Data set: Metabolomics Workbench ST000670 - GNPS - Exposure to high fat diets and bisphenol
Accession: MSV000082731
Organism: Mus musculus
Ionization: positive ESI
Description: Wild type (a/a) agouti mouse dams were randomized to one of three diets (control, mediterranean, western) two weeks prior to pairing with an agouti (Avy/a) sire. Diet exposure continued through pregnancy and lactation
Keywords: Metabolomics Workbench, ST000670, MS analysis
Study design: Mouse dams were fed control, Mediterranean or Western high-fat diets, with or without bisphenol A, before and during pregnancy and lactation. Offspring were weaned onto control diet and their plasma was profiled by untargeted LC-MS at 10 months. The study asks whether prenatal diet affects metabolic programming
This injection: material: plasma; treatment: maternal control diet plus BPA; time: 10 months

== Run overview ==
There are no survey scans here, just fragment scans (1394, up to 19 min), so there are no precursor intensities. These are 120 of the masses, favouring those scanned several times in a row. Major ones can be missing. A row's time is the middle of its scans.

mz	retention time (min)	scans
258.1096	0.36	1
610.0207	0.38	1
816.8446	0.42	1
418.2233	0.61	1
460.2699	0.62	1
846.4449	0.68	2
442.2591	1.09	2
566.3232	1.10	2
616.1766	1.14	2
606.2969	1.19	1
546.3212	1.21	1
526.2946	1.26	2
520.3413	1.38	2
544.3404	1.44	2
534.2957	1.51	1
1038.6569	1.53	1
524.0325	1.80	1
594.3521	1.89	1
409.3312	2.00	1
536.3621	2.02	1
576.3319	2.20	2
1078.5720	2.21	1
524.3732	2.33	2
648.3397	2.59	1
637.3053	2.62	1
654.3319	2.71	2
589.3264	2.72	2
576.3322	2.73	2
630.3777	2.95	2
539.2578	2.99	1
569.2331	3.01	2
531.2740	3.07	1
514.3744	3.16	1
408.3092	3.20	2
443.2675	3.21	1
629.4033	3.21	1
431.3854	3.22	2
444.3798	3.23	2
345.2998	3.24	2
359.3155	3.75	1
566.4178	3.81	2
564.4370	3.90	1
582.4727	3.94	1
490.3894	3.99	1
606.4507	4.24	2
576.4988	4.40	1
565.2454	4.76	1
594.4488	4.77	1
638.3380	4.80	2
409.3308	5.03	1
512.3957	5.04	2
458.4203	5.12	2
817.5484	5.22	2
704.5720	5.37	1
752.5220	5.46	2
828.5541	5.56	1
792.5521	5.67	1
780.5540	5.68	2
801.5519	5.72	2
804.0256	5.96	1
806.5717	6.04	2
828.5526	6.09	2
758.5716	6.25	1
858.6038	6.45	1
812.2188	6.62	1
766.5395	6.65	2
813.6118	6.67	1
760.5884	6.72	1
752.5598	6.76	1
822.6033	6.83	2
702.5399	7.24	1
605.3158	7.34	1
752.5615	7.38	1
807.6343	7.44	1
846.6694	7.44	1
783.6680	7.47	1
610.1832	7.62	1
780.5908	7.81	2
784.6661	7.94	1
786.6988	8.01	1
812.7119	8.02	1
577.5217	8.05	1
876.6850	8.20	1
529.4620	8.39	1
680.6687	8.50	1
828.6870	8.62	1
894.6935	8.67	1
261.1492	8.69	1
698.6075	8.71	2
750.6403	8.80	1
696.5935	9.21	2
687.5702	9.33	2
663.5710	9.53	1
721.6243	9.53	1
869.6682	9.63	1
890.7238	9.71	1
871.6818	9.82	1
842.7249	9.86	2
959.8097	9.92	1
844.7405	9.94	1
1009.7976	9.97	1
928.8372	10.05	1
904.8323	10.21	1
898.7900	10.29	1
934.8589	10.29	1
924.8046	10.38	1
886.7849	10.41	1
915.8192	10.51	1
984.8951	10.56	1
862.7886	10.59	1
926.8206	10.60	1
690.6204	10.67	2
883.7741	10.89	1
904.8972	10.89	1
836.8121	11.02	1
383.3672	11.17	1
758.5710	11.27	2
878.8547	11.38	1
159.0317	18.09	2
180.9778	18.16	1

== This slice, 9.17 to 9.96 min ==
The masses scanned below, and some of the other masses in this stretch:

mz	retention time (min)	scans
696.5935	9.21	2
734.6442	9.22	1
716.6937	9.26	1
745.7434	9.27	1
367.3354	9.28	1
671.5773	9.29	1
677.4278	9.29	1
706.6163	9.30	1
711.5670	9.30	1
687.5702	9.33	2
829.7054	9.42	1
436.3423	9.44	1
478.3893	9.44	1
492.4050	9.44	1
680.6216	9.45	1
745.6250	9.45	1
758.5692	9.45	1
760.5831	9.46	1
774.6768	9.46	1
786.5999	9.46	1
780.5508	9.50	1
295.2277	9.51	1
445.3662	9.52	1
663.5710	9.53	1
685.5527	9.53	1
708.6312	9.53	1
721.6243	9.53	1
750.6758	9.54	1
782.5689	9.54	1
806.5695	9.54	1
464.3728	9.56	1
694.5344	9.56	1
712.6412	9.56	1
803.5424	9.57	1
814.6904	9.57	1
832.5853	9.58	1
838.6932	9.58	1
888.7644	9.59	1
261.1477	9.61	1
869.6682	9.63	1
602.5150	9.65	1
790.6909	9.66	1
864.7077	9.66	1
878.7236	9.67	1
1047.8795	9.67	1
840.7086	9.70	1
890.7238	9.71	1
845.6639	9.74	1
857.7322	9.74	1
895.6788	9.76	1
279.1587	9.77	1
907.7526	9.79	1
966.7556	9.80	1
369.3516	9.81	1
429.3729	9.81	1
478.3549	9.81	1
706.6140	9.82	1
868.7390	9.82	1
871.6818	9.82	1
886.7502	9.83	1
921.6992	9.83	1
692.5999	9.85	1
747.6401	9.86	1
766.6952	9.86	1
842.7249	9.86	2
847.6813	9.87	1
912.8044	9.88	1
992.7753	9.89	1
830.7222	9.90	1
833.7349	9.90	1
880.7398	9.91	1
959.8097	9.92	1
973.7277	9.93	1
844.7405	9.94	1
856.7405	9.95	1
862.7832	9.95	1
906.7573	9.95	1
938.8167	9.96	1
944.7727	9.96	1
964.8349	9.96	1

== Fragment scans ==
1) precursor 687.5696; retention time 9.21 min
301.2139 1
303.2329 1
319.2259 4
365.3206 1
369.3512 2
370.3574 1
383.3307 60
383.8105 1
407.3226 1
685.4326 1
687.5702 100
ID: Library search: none. Candidate ion formulas, none certain: C42H75N2O5+, score 0.20.

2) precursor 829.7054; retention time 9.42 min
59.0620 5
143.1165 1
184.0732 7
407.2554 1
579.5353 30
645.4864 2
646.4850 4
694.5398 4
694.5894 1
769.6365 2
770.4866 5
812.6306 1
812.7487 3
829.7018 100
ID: Tentative composition C51H93N2O6+. This ion alone may not settle the call. Confidence 0.73.
Fragment ions:
829.7018 = C51H93N2O6+ precursor
769.6365 = C49H85O6+ (loss of C2H8N2)
645.4864 = C38H65N2O6+
579.5353 = C37H71O4+

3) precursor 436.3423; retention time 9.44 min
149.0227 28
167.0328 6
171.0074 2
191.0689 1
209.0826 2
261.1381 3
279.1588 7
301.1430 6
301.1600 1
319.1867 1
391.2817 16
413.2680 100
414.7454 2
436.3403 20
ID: Ion formula C26H46NO4+; adduct and structure open. A better scan would help confirm this. Much of the strong signal is not assigned to this ion.

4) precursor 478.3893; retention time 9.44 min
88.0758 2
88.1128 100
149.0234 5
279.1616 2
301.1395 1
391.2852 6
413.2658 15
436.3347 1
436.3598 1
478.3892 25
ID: Tentative composition C29H52NO4+. A better scan would help confirm this. Confidence 0.71.
Fragment ions:
478.3892 = C29H52NO4+ precursor
391.2852 = C24H39O4+ (loss of C5H13N)
149.0234 = C8H5O3+
88.1128 = C5H14N+

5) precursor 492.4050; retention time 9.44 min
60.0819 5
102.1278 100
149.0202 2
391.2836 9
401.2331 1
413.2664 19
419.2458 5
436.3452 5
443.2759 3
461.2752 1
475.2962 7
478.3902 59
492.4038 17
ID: Tentative composition C30H54NO4+. Confidence 0.50.
Fragment ions:
492.4038 = C30H54NO4+ precursor
478.3902 = C29H52NO4+ (loss of CH2)
436.3452 = C26H46NO4+ (loss of C4H8)
391.2836 = C24H39O4+
102.1278 = C6H16N+
60.0819 = C3H10N+

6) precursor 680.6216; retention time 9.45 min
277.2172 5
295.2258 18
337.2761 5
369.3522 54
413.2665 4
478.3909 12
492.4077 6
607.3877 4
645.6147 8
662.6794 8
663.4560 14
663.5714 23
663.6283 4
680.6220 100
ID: Tentative composition C42H82NO5+.
Fragment ions:
680.6220 = C42H82NO5+ precursor
369.3522 = C27H45+
295.2258 = C18H31O3+
277.2172 = C18H29O2+

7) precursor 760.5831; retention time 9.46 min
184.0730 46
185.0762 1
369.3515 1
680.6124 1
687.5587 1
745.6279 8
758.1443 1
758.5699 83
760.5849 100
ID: Lipid: PC 34:1 (C42H82NO8P, [M+H]+). Sum composition; the individual chains are not resolved.
Fragment ions:
760.5849 = C42H83NO8P+ precursor
184.0730 = C5H15NO4P+

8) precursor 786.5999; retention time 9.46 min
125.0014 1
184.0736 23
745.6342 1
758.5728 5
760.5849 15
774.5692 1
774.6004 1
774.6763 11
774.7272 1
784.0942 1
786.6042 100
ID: Lipid: PC 36:2 (C44H84NO8P, [M+H]+). Sum composition; the individual chains are not resolved.
Fragment ions:
786.6042 = C44H85NO8P+ precursor
760.5849 = C42H83NO8P+ (loss of C2H2)
758.5728 = C42H81NO8P+ (loss of C2H4)
184.0736 = C5H15NO4P+

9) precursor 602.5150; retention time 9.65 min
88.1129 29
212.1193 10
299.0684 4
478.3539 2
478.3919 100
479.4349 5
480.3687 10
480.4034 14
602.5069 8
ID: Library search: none. Candidate ion formulas, none certain: C38H68NO4+, score 0.62. If C38H68NO4+: assigned product ions: 480.4034 C29H54NO4+, 478.3919 C29H52NO4+.

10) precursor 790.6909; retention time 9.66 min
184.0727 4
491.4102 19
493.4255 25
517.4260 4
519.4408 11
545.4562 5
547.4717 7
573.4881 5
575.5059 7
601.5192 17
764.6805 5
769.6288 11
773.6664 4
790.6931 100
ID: Lipid: TG 46:3 (C49H88O6, [M+NH4]+).
Fragment ions:
790.6931 = C49H92NO6+ precursor
773.6664 = C49H89O6+ (loss of NH3)
764.6805 = C47H90NO6+ (loss of C2H2)
601.5192 = C39H69O4+
575.5059 = C37H67O4+
573.4881 = C37H65O4+
547.4717 = C35H63O4+
545.4562 = C35H61O4+
519.4408 = C33H59O4+
517.4260 = C33H57O4+
493.4255 = C31H57O4+
491.4102 = C31H55O4+

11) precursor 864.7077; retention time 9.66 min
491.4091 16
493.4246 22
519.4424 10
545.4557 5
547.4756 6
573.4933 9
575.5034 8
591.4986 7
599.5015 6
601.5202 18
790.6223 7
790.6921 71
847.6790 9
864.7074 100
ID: Tentative composition C55H94NO6+. Confidence 0.89. Likely class: Glycerolipids.
Fragment ions:
864.7074 = C55H94NO6+ precursor
847.6790 = C55H91O6+ (loss of NH3)
601.5202 = C39H69O4+
599.5015 = C39H67O4+
591.4986 = C37H67O5+
575.5034 = C37H67O4+
545.4557 = C35H61O4+
519.4424 = C33H59O4+
493.4246 = C31H57O4+
491.4091 = C31H55O4+

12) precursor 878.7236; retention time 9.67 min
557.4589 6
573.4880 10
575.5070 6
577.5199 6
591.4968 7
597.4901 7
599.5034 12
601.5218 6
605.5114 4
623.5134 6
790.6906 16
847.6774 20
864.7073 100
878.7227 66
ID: Tentative composition C56H96NO6+. Confidence 0.80. Likely class: Glycerolipids.
Fragment ions:
878.7227 = C56H96NO6+ precursor
864.7073 = C55H94NO6+ (loss of CH2)
847.6774 = C55H91O6+ (loss of CH5N)
605.5114 = C38H69O5+
601.5218 = C39H69O4+
599.5034 = C39H67O4+
597.4901 = C39H65O4+
591.4968 = C37H67O5+
577.5199 = C37H69O4+
573.4880 = C37H65O4+
557.4589 = C36H61O4+

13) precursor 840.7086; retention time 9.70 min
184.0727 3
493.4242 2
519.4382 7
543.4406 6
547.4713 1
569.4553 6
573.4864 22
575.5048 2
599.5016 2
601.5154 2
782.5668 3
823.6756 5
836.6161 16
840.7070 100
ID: triacylglycerol; TG 50:6; C53H90O6; [M+NH4]+.
Fragment ions:
840.7070 = C53H94NO6+ precursor
823.6756 = C53H91O6+ (loss of NH3)
601.5154 = C39H69O4+
599.5016 = C39H67O4+
575.5048 = C37H67O4+
573.4864 = C37H65O4+
569.4553 = C37H61O4+
547.4713 = C35H63O4+
543.4406 = C35H59O4+
519.4382 = C33H59O4+
493.4242 = C31H57O4+

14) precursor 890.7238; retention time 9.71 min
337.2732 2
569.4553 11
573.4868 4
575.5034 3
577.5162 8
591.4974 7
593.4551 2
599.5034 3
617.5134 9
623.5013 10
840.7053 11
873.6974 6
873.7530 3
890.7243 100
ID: Tentative composition C57H96NO6+. Confidence 0.89.
Fragment ions:
890.7243 = C57H96NO6+ precursor
873.6974 = C57H93O6+ (loss of NH3)
840.7053 = C53H94NO6+ (loss of C4H2)
623.5013 = C41H67O4+
617.5134 = C39H69O5+
599.5034 = C39H67O4+
593.4551 = C39H61O4+
591.4974 = C37H67O5+
577.5162 = C37H69O4+
575.5034 = C37H67O4+
573.4868 = C37H65O4+
569.4553 = C37H61O4+
337.2732 = C21H37O3+

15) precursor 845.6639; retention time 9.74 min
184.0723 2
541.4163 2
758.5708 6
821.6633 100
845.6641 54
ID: Elutes with scan 13, and the two masses fit one molecule, C53H90O6, as [M+NH4]+ there and [M+Na]+ here. That would make the ion C53H90NaO6+.

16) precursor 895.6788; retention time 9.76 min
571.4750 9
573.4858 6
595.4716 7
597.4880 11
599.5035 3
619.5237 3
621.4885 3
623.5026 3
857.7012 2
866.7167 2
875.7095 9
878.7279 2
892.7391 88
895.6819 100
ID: Tentative composition C57H92NaO6+. This ion alone may not settle the call.

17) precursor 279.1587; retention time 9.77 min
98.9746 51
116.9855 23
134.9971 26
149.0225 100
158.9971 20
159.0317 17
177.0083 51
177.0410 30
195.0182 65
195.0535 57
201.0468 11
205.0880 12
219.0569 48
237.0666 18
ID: C16H23O4+; most likely C16H22O4 as [M+H]+. No structure assigned. Much of the strong signal is not assigned to this ion.

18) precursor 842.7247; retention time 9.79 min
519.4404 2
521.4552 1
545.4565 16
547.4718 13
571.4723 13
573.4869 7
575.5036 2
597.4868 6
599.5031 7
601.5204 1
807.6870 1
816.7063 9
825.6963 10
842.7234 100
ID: Ion formula C53H96NO6+; adduct and structure open. Confidence 1.00. Likely class: Glycerolipids.
Fragment ions:
842.7234 = C53H96NO6+ precursor
825.6963 = C53H93O6+ (loss of NH3)
816.7063 = C51H94NO6+ (loss of C2H2)
807.6870 = C53H91O5+ (loss of H2O + NH3)
601.5204 = C39H69O4+
599.5031 = C39H67O4+
597.4868 = C39H65O4+
575.5036 = C37H67O4+
573.4869 = C37H65O4+
571.4723 = C37H63O4+
547.4718 = C35H63O4+
545.4565 = C35H61O4+
521.4552 = C33H61O4+
519.4404 = C33H59O4+

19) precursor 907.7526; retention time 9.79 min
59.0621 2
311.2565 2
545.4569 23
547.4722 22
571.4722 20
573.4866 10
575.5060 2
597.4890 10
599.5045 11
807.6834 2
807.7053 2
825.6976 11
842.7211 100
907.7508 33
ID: Tentative composition C57H99N2O6+. This ion alone may not settle the call. Confidence 0.81.
Fragment ions:
907.7508 = C57H99N2O6+ precursor
842.7211 = C53H96NO6+ (loss of C4H3N)
825.6976 = C53H93O6+ (loss of C4H6N2)
599.5045 = C39H67O4+
597.4890 = C39H65O4+

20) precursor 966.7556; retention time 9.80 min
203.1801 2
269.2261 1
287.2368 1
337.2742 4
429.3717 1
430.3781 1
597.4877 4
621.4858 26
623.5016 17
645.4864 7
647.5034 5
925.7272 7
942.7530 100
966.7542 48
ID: Ion formula C63H100NO6+; adduct and structure open.

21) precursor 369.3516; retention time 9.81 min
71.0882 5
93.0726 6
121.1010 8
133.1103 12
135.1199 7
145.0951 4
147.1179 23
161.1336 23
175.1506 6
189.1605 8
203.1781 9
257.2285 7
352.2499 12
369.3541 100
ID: Tentative composition C27H45+. Possibly formed in the source. Confidence 0.89.
Fragment ions:
369.3541 = C27H45+ precursor
257.2285 = C19H29+
203.1781 = C15H23+
161.1336 = C12H17+
147.1179 = C11H15+
121.1010 = C9H13+

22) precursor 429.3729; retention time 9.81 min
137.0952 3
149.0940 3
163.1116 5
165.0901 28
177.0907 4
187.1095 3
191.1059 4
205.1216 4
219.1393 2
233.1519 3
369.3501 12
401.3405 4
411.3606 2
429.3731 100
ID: Ion formula C29H49O2+; adduct and structure open. Confidence 0.92.
Fragment ions:
429.3731 = C29H49O2+ precursor
411.3606 = C29H47O+ (loss of H2O)
401.3405 = C27H45O2+ (loss of C2H4)
369.3501 = C27H45+ (loss of C2H4O2)
219.1393 = C14H19O2+
205.1216 = C13H17O2+
191.1059 = C12H15O2+
177.0907 = C11H13O2+
165.0901 = C10H13O2+
163.1116 = C11H15O+
137.0952 = C9H13O+

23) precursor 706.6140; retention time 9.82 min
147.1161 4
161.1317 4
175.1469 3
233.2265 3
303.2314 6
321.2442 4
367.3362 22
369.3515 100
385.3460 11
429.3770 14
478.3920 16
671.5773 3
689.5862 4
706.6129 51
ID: [M+NH4]+ of CE 20:4;O, C47H76O3. Confidence 0.96.
Fragment ions:
706.6129 = C47H80NO3+ precursor
689.5862 = C47H77O3+ (loss of NH3)
385.3460 = C27H45O+
369.3515 = C27H45+
367.3362 = C27H43+
303.2314 = C20H31O2+
147.1161 = C11H15+

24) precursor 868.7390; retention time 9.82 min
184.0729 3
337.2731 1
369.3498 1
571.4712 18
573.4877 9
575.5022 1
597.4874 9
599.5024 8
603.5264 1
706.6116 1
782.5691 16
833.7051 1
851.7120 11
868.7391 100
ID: triacylglycerol; TG 52:6; C55H94O6; [M+NH4]+. Only the total of carbons and double bonds is known.
Fragment ions:
868.7391 = C55H98NO6+ precursor
851.7120 = C55H95O6+ (loss of NH3)
833.7051 = C55H93O5+ (loss of H2O + NH3)
706.6116 = C47H80NO3+
599.5024 = C39H67O4+
597.4874 = C39H65O4+
575.5022 = C37H67O4+
573.4877 = C37H65O4+
571.4712 = C37H63O4+
369.3498 = C27H45+
337.2731 = C21H37O3+

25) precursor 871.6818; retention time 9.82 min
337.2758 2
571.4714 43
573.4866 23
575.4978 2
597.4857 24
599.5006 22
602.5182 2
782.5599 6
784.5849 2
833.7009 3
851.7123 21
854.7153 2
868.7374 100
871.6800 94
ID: Tentative composition C57H91O6+.

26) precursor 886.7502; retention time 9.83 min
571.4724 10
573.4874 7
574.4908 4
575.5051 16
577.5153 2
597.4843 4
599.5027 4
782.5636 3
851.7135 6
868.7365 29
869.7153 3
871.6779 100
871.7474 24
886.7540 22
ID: Ion formula C55H100NO7+; adduct and structure open. A better scan would help confirm this. Much of the strong signal is not assigned to this ion.

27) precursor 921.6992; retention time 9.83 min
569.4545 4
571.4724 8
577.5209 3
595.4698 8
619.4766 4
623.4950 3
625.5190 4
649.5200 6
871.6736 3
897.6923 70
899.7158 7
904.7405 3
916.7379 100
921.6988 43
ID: Tentative composition C59H94NaO6+. This ion alone may not settle the call.

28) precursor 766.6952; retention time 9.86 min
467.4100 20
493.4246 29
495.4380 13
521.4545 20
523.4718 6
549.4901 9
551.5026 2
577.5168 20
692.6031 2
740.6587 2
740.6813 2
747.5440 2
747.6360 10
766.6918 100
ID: Lipid: TG 44:1 (C47H88O6, [M+NH4]+). Sum composition; the individual chains are not resolved.
Fragment ions:
766.6918 = C47H92NO6+ precursor
740.6813 = C45H90NO6+ (loss of C2H2)
577.5168 = C37H69O4+
551.5026 = C35H67O4+
549.4901 = C35H65O4+
523.4718 = C33H63O4+
521.4545 = C33H61O4+
495.4380 = C31H59O4+
493.4246 = C31H57O4+
467.4100 = C29H55O4+

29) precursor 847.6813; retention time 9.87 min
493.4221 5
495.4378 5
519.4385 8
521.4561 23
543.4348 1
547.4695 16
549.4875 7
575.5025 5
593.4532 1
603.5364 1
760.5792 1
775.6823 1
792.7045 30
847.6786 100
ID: Tentative composition C53H92NaO6+.

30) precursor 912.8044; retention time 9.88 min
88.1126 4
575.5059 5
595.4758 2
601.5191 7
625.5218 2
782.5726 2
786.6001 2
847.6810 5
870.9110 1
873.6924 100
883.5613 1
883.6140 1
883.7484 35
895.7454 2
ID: Tentative composition C58H106NO6+. Much of the strong signal is not assigned to this ion.

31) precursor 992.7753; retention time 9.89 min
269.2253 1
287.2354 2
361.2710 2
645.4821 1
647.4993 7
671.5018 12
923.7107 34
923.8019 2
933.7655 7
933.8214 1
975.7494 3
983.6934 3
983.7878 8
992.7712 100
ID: triacylglycerol; TG 62:14; C65H98O6; [M+NH4]+. Sum composition; the individual chains are not resolved.
Fragment ions:
992.7712 = C65H102NO6+ precursor
975.7494 = C65H99O6+ (loss of NH3)
933.7655 = C64H101O4+ (loss of CHNO2)
923.7107 = C61H95O6+ (loss of C4H7N)
671.5018 = C45H67O4+
647.4993 = C43H67O4+
287.2354 = C20H31O+

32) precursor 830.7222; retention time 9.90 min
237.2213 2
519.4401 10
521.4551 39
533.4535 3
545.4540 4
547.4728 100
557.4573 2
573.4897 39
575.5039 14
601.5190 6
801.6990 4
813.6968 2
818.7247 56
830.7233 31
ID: Ion formula C52H96NO6+; adduct and structure open. Confidence 0.98. Likely class: Glycerolipids.
Fragment ions:
830.7233 = C52H96NO6+ precursor
601.5190 = C39H69O4+
575.5039 = C37H67O4+
573.4897 = C37H65O4+
547.4728 = C35H63O4+
545.4540 = C35H61O4+
521.4551 = C33H61O4+
519.4401 = C33H59O4+

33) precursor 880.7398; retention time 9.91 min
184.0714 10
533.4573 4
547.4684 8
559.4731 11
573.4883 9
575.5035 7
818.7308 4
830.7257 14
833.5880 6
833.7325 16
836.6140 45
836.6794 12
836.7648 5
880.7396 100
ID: Tentative composition C56H98NO6+.

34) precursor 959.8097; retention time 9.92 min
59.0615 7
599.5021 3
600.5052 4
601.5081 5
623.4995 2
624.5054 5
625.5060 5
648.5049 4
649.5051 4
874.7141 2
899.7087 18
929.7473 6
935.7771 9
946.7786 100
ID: Tentative composition C61H108NaO6+. This ion alone may not settle the call. Much of the strong signal is not assigned to this ion.

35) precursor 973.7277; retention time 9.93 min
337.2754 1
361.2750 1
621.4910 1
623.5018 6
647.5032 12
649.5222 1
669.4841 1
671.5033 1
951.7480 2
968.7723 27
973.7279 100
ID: Tentative composition C63H98NaO6+. A better scan would help confirm this.

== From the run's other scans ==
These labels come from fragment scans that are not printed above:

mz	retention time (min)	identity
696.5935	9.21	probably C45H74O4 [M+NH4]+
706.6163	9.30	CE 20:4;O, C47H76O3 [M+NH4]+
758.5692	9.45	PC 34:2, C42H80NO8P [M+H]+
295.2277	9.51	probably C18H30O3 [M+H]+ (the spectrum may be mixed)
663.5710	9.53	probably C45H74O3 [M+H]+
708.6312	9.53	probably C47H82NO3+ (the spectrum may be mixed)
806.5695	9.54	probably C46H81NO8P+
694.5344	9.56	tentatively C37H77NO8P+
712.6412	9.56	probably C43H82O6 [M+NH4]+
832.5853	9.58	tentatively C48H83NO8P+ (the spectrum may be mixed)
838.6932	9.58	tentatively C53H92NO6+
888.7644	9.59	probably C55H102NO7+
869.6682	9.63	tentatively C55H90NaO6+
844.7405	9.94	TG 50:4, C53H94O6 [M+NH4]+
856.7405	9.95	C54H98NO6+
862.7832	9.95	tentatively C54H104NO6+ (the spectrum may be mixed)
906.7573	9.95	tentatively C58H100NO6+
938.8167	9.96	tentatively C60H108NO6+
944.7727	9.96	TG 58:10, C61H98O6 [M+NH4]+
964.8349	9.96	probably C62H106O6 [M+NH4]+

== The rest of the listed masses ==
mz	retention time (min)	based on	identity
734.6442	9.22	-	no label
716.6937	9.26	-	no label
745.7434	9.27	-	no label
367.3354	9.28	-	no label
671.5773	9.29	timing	probably [M+H-H2O]+ of the molecule that gives 706.6163 (CE 20:4;O)
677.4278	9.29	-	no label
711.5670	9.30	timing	probably [M+Na]+ of the molecule that gives 706.6163 (CE 20:4;O)
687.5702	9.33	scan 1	no label
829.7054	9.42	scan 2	tentatively C51H93N2O6+
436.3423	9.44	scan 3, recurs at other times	probably C26H46NO4+ (the spectrum may be mixed) (perhaps background, or a peak's tail)
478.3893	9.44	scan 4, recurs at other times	tentatively C29H52NO4+ (perhaps background, or a peak's tail)
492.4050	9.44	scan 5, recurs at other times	tentatively C30H54NO4+ (perhaps background, or a peak's tail)
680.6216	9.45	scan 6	tentatively C42H82NO5+
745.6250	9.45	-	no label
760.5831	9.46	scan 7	PC 34:1, C42H82NO8P [M+H]+
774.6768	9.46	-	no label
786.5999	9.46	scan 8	PC 36:2, C44H84NO8P [M+H]+
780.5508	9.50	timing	probably [M+Na]+ of the molecule that gives 758.5692 (PC 34:2)
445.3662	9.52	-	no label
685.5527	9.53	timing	probably [M+Na]+ of the molecule that gives 663.5710 (C45H74O3)
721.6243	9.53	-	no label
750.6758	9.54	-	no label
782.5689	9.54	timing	probably [M+Na]+ of the molecule that gives 760.5831 (PC 34:1)
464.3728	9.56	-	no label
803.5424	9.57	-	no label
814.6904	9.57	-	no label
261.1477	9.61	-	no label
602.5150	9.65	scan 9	no label
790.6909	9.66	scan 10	TG 46:3, C49H88O6 [M+NH4]+
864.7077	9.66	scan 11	tentatively C55H94NO6+
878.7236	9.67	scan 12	tentatively C56H96NO6+
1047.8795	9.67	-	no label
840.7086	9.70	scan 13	TG 50:6, C53H90O6 [M+NH4]+
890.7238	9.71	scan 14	tentatively C57H96NO6+
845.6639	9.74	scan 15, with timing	probably [M+Na]+ of the molecule that gives 840.7086 (TG 50:6)
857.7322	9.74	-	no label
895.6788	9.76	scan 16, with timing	tentatively C57H92NaO6+, though it may just be [M+2Na-H]+ of the molecule that gives 868.7390 (TG 52:6)
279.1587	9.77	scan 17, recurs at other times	probably C16H22O4 [M+H]+ (the spectrum may be mixed) (perhaps background, or a peak's tail)
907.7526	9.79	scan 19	tentatively C57H99N2O6+
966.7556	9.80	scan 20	probably C63H100NO6+
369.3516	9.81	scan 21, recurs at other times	tentatively C27H45+ (perhaps background, or a peak's tail)
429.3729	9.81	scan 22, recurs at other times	C29H49O2+ (perhaps background, or a peak's tail)
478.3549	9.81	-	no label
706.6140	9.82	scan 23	CE 20:4;O, C47H76O3 [M+NH4]+
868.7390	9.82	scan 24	TG 52:6, C55H94O6 [M+NH4]+
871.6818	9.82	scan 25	tentatively C57H91O6+
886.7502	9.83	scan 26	probably C55H100NO7+ (the spectrum may be mixed)
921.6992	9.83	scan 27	tentatively C59H94NaO6+
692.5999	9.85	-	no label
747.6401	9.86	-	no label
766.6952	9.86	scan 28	TG 44:1, C47H88O6 [M+NH4]+
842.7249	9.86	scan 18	C53H96NO6+
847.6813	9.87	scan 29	tentatively C53H92NaO6+
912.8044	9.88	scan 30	tentatively C58H106NO6+ (the spectrum may be mixed)
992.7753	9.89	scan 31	TG 62:14, C65H98O6 [M+NH4]+
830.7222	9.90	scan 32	C52H96NO6+
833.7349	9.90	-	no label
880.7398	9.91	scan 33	tentatively C56H98NO6+
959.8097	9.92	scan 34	tentatively C61H108NaO6+ (the spectrum may be mixed)
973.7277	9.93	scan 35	tentatively C63H98NaO6+

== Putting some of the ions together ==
- At 9.30 min, 3 masses probably come from one molecule, CE 20:4;O (C47H76O3): 706.6163 [M+NH4]+, 711.5670 [M+Na]+ and 671.5773 [M+H-H2O]+.
- At 9.45 min, 2 masses probably come from one molecule, PC 34:2 (C42H80NO8P): 758.5692 [M+H]+ and 780.5508 [M+Na]+.
- At 9.46 min, 2 masses probably come from one molecule, PC 34:1 (C42H82NO8P): 760.5831 [M+H]+ and 782.5689 [M+Na]+.
- At 9.53 min, 2 masses probably come from one molecule, C45H74O3: 663.5710 [M+H]+ and 685.5527 [M+Na]+.
- At 9.70 min, 2 masses probably come from one molecule, TG 50:6 (C53H90O6): 840.7086 [M+NH4]+ and 845.6639 [M+Na]+.